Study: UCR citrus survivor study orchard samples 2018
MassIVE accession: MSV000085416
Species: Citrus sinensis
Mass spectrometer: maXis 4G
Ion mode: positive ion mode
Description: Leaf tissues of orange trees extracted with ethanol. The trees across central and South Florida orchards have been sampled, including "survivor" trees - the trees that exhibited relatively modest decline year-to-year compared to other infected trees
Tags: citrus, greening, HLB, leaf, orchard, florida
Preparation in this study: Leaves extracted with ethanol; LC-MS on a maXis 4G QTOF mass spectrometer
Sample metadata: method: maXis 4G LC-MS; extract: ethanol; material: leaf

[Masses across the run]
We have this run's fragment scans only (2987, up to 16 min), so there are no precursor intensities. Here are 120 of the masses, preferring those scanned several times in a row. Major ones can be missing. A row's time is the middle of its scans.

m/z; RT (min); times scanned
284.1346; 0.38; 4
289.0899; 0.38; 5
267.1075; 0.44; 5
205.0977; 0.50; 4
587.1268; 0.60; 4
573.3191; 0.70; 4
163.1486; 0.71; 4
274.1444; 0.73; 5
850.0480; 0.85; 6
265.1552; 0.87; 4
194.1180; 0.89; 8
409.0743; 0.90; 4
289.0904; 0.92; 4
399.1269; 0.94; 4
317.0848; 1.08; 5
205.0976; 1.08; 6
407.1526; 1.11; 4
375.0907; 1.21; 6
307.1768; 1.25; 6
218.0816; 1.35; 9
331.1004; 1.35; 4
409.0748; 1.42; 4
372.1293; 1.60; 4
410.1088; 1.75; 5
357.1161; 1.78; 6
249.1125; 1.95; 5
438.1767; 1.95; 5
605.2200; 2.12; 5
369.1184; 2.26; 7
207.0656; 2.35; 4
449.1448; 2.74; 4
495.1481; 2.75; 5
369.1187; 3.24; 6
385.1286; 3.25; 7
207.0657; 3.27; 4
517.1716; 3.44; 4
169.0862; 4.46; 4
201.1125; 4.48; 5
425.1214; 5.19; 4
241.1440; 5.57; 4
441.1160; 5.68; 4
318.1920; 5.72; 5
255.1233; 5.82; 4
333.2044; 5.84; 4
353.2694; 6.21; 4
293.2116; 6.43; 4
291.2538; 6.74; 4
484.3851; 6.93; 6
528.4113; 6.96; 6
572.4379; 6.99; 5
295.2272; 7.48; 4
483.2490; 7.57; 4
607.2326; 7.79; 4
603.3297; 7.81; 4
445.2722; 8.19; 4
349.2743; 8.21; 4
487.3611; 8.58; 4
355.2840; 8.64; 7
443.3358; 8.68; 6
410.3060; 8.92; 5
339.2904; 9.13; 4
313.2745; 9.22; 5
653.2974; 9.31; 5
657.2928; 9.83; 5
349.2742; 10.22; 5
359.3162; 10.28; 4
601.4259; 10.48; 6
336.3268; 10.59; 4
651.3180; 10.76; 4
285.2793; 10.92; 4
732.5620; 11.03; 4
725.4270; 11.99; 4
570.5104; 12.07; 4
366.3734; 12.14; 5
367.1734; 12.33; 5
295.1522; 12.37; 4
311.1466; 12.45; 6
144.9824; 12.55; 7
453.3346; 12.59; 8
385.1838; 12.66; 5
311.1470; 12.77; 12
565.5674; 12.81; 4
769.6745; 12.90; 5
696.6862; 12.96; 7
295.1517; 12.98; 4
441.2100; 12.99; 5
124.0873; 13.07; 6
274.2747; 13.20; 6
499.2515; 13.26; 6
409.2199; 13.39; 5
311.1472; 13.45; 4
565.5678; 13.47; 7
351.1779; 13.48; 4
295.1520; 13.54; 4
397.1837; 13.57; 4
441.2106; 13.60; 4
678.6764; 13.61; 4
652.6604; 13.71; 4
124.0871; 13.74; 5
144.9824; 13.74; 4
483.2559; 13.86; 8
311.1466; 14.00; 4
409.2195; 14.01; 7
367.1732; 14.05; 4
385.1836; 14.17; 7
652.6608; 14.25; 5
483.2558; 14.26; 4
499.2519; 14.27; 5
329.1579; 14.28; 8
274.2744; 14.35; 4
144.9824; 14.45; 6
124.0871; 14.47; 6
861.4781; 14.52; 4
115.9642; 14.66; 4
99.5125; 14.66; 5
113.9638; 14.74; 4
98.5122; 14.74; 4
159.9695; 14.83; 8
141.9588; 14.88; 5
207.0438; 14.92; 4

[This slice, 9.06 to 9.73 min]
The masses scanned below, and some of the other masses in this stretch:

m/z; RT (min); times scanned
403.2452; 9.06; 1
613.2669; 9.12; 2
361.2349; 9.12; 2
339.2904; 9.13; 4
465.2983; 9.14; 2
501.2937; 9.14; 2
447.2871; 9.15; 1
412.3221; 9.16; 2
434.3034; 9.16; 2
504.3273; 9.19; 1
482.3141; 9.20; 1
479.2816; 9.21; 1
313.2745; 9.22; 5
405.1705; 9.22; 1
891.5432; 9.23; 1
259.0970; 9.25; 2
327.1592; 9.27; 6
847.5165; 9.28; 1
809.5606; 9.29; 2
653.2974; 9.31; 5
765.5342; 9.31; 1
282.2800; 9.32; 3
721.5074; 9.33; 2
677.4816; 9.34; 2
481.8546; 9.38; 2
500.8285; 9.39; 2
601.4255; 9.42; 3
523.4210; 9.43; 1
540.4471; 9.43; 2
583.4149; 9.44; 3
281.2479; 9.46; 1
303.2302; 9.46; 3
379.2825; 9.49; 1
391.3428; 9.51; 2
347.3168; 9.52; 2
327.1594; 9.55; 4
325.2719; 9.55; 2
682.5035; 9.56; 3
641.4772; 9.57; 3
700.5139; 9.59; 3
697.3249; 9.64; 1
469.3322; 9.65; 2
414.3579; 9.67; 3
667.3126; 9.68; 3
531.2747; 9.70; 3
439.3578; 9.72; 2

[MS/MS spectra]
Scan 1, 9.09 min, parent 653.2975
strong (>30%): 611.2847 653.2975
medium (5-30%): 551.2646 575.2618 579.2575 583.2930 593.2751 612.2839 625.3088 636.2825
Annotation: Tentative composition C37H41N4O7+. This scan alone may not settle the call. Confidence 0.81.
Assigned peaks:
653.2975 precursor
612.2839 C36H40N2O7+•
593.2751 C35H37N4O5+ (loss of C2H4O2)
583.2930 C34H39N4O5+ (loss of C3H2O2)
575.2618 C32H37N3O7+•
551.2646 C33H35N4O4+

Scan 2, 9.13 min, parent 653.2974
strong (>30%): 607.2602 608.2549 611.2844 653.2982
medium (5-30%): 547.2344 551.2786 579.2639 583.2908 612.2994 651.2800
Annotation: Tentative composition C37H41N4O7+. This scan alone may not settle the call.

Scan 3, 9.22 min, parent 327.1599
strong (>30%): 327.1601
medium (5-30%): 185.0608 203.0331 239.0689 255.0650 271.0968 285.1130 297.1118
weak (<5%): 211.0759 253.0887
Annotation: Composition C20H23O4+; not identified further. This scan alone may not settle the call.

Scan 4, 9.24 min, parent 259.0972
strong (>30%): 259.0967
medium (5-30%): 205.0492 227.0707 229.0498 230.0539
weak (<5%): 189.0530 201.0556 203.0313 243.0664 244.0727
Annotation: C15H15O4+; most likely C15H14O4 as [M+H]+. No structure assigned. Confidence 0.90. Likely class: Coumarins and derivatives.
Candidates for C15H14O4 [M+H]+, with the chance of each:
Xanthoxyletin, COc1c2c(cc3oc(=O)ccc13)OC(C)(C)C=C2, p=0.24
5-Methoxyseselin, COc1cc2c(c3oc(=O)ccc13)C=CC(C)(C)O2, p=0.07
none of these, p=0.69
Assigned peaks:
259.0967 precursor
244.0727 C14H12O4+•
243.0664 C14H11O4+ (loss of CH4)
229.0498 C13H9O4+ (loss of C2H6)
227.0707 C14H11O3+ (loss of CH4O)
205.0492 C11H9O4+ (loss of C4H6)
201.0556 C12H9O3+ (loss of C3H6O)

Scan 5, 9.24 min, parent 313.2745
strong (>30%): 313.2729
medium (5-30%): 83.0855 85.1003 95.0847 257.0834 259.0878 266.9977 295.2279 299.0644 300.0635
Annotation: Composition C19H37O3+; not identified further. This scan alone may not settle the call.

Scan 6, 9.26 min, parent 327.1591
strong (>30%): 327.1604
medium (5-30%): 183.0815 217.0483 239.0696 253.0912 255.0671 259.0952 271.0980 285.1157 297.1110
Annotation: Composition C20H23O4+; not identified further. This scan alone may not settle the call.

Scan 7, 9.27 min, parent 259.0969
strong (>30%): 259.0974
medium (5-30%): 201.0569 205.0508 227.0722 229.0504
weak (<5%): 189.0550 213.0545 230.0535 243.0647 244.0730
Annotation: C15H15O4+; most likely C15H14O4 as [M+H]+. No structure assigned. Confidence 0.91. Likely class: Coumarins and derivatives.
Candidates for C15H14O4 [M+H]+, with the chance of each:
Xanthoxyletin, COc1c2c(cc3oc(=O)ccc13)OC(C)(C)C=C2, p=0.24
5-Methoxyseselin, COc1cc2c(c3oc(=O)ccc13)C=CC(C)(C)O2, p=0.07
none of these, p=0.69
Assigned peaks:
259.0974 precursor
244.0730 C14H12O4+•
243.0647 C14H11O4+ (loss of CH4)
229.0504 C13H9O4+ (loss of C2H6)
213.0545 C13H9O3+ (loss of C2H6O)
189.0550 C11H9O3+ (loss of C4H6O)

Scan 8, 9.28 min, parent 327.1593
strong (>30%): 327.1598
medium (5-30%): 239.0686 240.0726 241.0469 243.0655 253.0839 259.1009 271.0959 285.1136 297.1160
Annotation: Composition C20H23O4+; not identified further. This scan alone may not settle the call.

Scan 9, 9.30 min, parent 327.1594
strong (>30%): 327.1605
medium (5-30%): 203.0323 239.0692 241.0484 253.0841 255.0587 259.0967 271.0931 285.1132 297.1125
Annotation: Composition C20H23O4+; not identified further. This scan alone may not settle the call.

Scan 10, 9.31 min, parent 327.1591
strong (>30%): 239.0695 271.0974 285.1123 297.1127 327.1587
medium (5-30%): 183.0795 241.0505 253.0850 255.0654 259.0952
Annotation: C20H23O4+; most likely C20H22O4 as [M+H]+. No structure assigned. Confidence 0.96.
Candidates for C20H22O4 [M+H]+, with the chance of each:
Dentatin, C=CC(C)(C)c1c2c(c(OC)c3ccc(=O)oc13)C=CC(C)(C)O2, p=0.29
C=CC(C)(C)c1c(OC)c2c(c3ccc(=O)oc13)OC(C)(C)C=C2, p=0.17
none of these, p=0.54
Assigned peaks:
327.1587 precursor
297.1127 C18H17O4+ (loss of C2H6)
285.1123 C17H17O4+ (loss of C3H6)
271.0974 C16H15O4+ (loss of C4H8)
255.0654 C15H11O4+ (loss of C5H12)
241.0505 C14H9O4+ (loss of C6H14)
239.0695 C15H11O3+ (loss of C5H12O)

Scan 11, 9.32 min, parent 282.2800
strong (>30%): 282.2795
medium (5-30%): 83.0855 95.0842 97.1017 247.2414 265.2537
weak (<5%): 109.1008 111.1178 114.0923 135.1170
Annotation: Tentatively the lipid FA 18:1 amide (C18H35NO, [M+H]+). Confidence 0.51.
Assigned peaks:
282.2795 precursor
265.2537 C18H33O+ (loss of NH3)
247.2414 C18H31+ (loss of H2O + NH3)
135.1170 C10H15+
114.0923 C6H12NO+
111.1178 C8H15+
109.1008 C8H13+
97.1017 C7H13+
83.0855 C6H11+

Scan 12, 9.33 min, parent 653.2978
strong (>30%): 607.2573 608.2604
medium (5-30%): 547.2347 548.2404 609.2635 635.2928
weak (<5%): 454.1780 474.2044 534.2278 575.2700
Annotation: C37H41N4O7+; most likely C37H40N4O7 as [M+H]+. No structure assigned.

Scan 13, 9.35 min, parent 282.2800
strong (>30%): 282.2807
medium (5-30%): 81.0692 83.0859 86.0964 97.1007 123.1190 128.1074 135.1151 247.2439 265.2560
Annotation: Composition C18H36NO+; not identified further.

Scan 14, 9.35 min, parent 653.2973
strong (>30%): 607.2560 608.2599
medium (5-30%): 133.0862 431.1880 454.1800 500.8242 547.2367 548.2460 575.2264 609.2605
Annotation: C37H41N4O7+; most likely C37H40N4O7 as [M+H]+. No structure assigned. Confidence 0.95. Likely class: Tetrapyrroles and derivatives.
Assigned peaks:
607.2560 C35H35N4O6+ (loss of C2H6O)
547.2367 C35H33NO5+•
431.1880 C28H23N4O+

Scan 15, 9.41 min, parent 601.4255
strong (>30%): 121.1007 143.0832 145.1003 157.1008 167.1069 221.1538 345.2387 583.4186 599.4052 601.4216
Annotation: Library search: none. Formula: undetermined. Small ions: 167.1069 C10H15O2+.

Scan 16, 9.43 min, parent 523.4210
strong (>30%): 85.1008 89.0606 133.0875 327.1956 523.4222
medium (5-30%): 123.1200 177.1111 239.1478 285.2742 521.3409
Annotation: C28H59O8+; most likely C28H58O8 as [M+H]+. No structure assigned.

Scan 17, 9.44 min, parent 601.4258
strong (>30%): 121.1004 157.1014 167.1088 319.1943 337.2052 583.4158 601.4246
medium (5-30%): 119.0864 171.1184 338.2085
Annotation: Composition C40H57O4+; not identified further. This scan alone may not settle the call.

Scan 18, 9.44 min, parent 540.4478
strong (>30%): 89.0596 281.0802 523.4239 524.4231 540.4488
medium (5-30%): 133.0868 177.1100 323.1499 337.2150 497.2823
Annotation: Appears at about the same time as scan 16, and the two masses fit one molecule, C28H58O8, as [M+H]+ there and [M+NH4]+ here. That would make the ion C28H62NO8+.

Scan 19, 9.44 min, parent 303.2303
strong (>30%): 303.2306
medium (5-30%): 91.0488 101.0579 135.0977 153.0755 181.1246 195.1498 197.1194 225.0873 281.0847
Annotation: Composition C18H32NaO2+; not identified further. This ion alone may not settle the call.

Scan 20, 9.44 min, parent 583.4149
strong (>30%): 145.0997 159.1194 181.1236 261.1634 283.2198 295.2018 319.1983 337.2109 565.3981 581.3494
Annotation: Tentative composition C40H55O3+. This scan alone may not settle the call. Some main peaks are unassigned, so the spectrum may be mixed.

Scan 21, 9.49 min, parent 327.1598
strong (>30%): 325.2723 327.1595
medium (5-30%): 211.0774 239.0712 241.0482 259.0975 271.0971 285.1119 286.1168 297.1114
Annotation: C20H23O4+; most likely C20H22O4 as [M+H]+. No structure assigned.

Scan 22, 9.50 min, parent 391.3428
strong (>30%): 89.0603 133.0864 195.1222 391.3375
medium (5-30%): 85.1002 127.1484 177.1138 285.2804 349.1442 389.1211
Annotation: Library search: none. Formula: undetermined. Small ions: 133.0864 C6H13O3+, 127.1484 C9H19+, 89.0603 C4H9O2+.

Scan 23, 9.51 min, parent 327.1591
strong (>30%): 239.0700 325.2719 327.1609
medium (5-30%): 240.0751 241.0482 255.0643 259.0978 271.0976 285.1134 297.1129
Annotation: Composition C20H23O4+; not identified further. This scan alone may not settle the call.

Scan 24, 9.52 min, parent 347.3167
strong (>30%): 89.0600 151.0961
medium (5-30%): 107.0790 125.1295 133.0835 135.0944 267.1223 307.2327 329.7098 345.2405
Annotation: C20H43O4+; most likely C20H42O4 as [M+H]+. No structure assigned. Confidence 0.84.
Candidates for C20H42O4 [M+H]+, with the chance of each:
2-[2-(2-tetradecoxyethoxy)ethoxy]ethanol, CCCCCCCCCCCCCCOCCOCCOCCO, p=0.37
none of these, p=0.63
Assigned peaks:
151.0961 C6H15O4+

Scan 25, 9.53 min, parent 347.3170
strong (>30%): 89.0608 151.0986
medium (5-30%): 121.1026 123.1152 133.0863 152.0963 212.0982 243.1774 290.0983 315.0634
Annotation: Tentative composition C20H43O4+. This scan alone may not settle the call. Some main peaks are unassigned, so the spectrum may be mixed.

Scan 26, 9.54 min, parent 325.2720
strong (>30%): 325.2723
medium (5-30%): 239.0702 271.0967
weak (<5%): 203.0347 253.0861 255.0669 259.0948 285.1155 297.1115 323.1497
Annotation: Tentative composition C18H38NaO3+. This ion alone may not settle the call.

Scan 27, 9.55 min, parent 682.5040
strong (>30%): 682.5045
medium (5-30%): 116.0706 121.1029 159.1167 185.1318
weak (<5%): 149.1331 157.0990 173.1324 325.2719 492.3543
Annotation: Tentative composition C42H68NO6+. This ion alone may not settle the call.

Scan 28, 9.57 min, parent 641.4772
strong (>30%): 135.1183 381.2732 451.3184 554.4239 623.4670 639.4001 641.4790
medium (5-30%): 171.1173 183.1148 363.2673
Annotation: Tentative composition C40H65O6+. This scan alone may not settle the call. Some main peaks are unassigned, so the spectrum may be mixed.

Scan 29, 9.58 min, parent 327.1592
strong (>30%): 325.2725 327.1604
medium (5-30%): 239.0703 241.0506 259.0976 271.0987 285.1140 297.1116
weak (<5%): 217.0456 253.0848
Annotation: Composition C20H23O4+; not identified further. This scan alone may not settle the call.

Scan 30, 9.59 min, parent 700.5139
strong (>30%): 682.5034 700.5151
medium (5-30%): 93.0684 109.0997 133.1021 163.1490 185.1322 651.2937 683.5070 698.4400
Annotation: Tentative composition C42H70NO7+. This scan alone may not settle the call.

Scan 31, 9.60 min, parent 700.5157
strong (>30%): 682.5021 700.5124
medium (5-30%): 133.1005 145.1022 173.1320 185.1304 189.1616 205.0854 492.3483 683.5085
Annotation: Tentative composition C42H70NO7+.

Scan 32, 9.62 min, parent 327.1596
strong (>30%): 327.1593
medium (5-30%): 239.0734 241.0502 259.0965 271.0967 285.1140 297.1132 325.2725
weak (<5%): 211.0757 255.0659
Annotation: C20H23O4+; most likely C20H22O4 as [M+H]+. No structure assigned.

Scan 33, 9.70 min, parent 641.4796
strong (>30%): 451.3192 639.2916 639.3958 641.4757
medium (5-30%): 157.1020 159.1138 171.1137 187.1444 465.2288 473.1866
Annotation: Tentative composition C40H65O6+. This scan alone may not settle the call. Some main peaks are unassigned, so the spectrum may be mixed.

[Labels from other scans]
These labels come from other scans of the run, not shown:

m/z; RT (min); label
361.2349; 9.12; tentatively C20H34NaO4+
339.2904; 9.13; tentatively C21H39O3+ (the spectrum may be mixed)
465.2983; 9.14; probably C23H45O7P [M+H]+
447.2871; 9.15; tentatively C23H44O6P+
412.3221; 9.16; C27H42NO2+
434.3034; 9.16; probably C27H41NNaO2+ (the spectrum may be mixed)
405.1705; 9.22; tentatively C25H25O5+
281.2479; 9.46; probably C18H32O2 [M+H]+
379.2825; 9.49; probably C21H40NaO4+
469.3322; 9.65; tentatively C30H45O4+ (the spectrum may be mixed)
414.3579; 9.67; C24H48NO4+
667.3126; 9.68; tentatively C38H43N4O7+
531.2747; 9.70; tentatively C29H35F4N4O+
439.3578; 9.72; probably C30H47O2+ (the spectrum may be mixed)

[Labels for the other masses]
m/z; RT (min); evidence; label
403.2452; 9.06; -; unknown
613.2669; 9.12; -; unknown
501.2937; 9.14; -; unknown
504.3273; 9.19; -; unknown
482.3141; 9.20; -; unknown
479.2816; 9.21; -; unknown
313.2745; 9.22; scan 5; probably C19H37O3+
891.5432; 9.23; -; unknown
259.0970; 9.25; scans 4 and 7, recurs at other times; probably C15H14O4 [M+H]+ (perhaps background, or a peak's tail)
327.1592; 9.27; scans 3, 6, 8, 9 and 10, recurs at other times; probably C20H22O4 [M+H]+ (perhaps background, or a peak's tail)
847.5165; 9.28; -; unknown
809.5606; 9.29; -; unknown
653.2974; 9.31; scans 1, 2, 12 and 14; probably C37H40N4O7 [M+H]+
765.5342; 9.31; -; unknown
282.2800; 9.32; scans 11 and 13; tentatively FA 18:1 amide, C18H35NO [M+H]+, usually a lab contaminant
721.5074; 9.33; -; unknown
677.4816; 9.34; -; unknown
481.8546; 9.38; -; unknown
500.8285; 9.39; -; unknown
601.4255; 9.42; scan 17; probably C40H57O4+
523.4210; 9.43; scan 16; probably C28H58O8 [M+H]+
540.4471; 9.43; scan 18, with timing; probably [M+NH4]+ of the molecule that gives 523.4210 (C28H58O8)
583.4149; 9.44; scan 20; tentatively C40H55O3+ (the spectrum may be mixed)
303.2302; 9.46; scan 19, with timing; probably [M+Na]+ of the molecule that gives 281.2479 (C18H32O2)
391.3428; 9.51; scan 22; unknown
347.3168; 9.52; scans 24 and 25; probably C20H42O4 [M+H]+
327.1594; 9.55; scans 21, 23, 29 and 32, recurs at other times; probably C20H22O4 [M+H]+ (perhaps background, or a peak's tail)
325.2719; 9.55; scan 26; tentatively C18H38NaO3+
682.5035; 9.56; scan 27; tentatively C42H68NO6+
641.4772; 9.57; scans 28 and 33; tentatively C40H65O6+ (the spectrum may be mixed)
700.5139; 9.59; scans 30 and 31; tentatively C42H70NO7+
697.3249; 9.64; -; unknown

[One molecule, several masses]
- At 9.43 min, 2 masses probably come from one molecule, C28H58O8: 523.4210 [M+H]+ and 540.4471 [M+NH4]+.
- At 9.46 min, 2 masses probably come from one molecule, C18H32O2: 281.2479 [M+H]+ and 303.2302 [M+Na]+.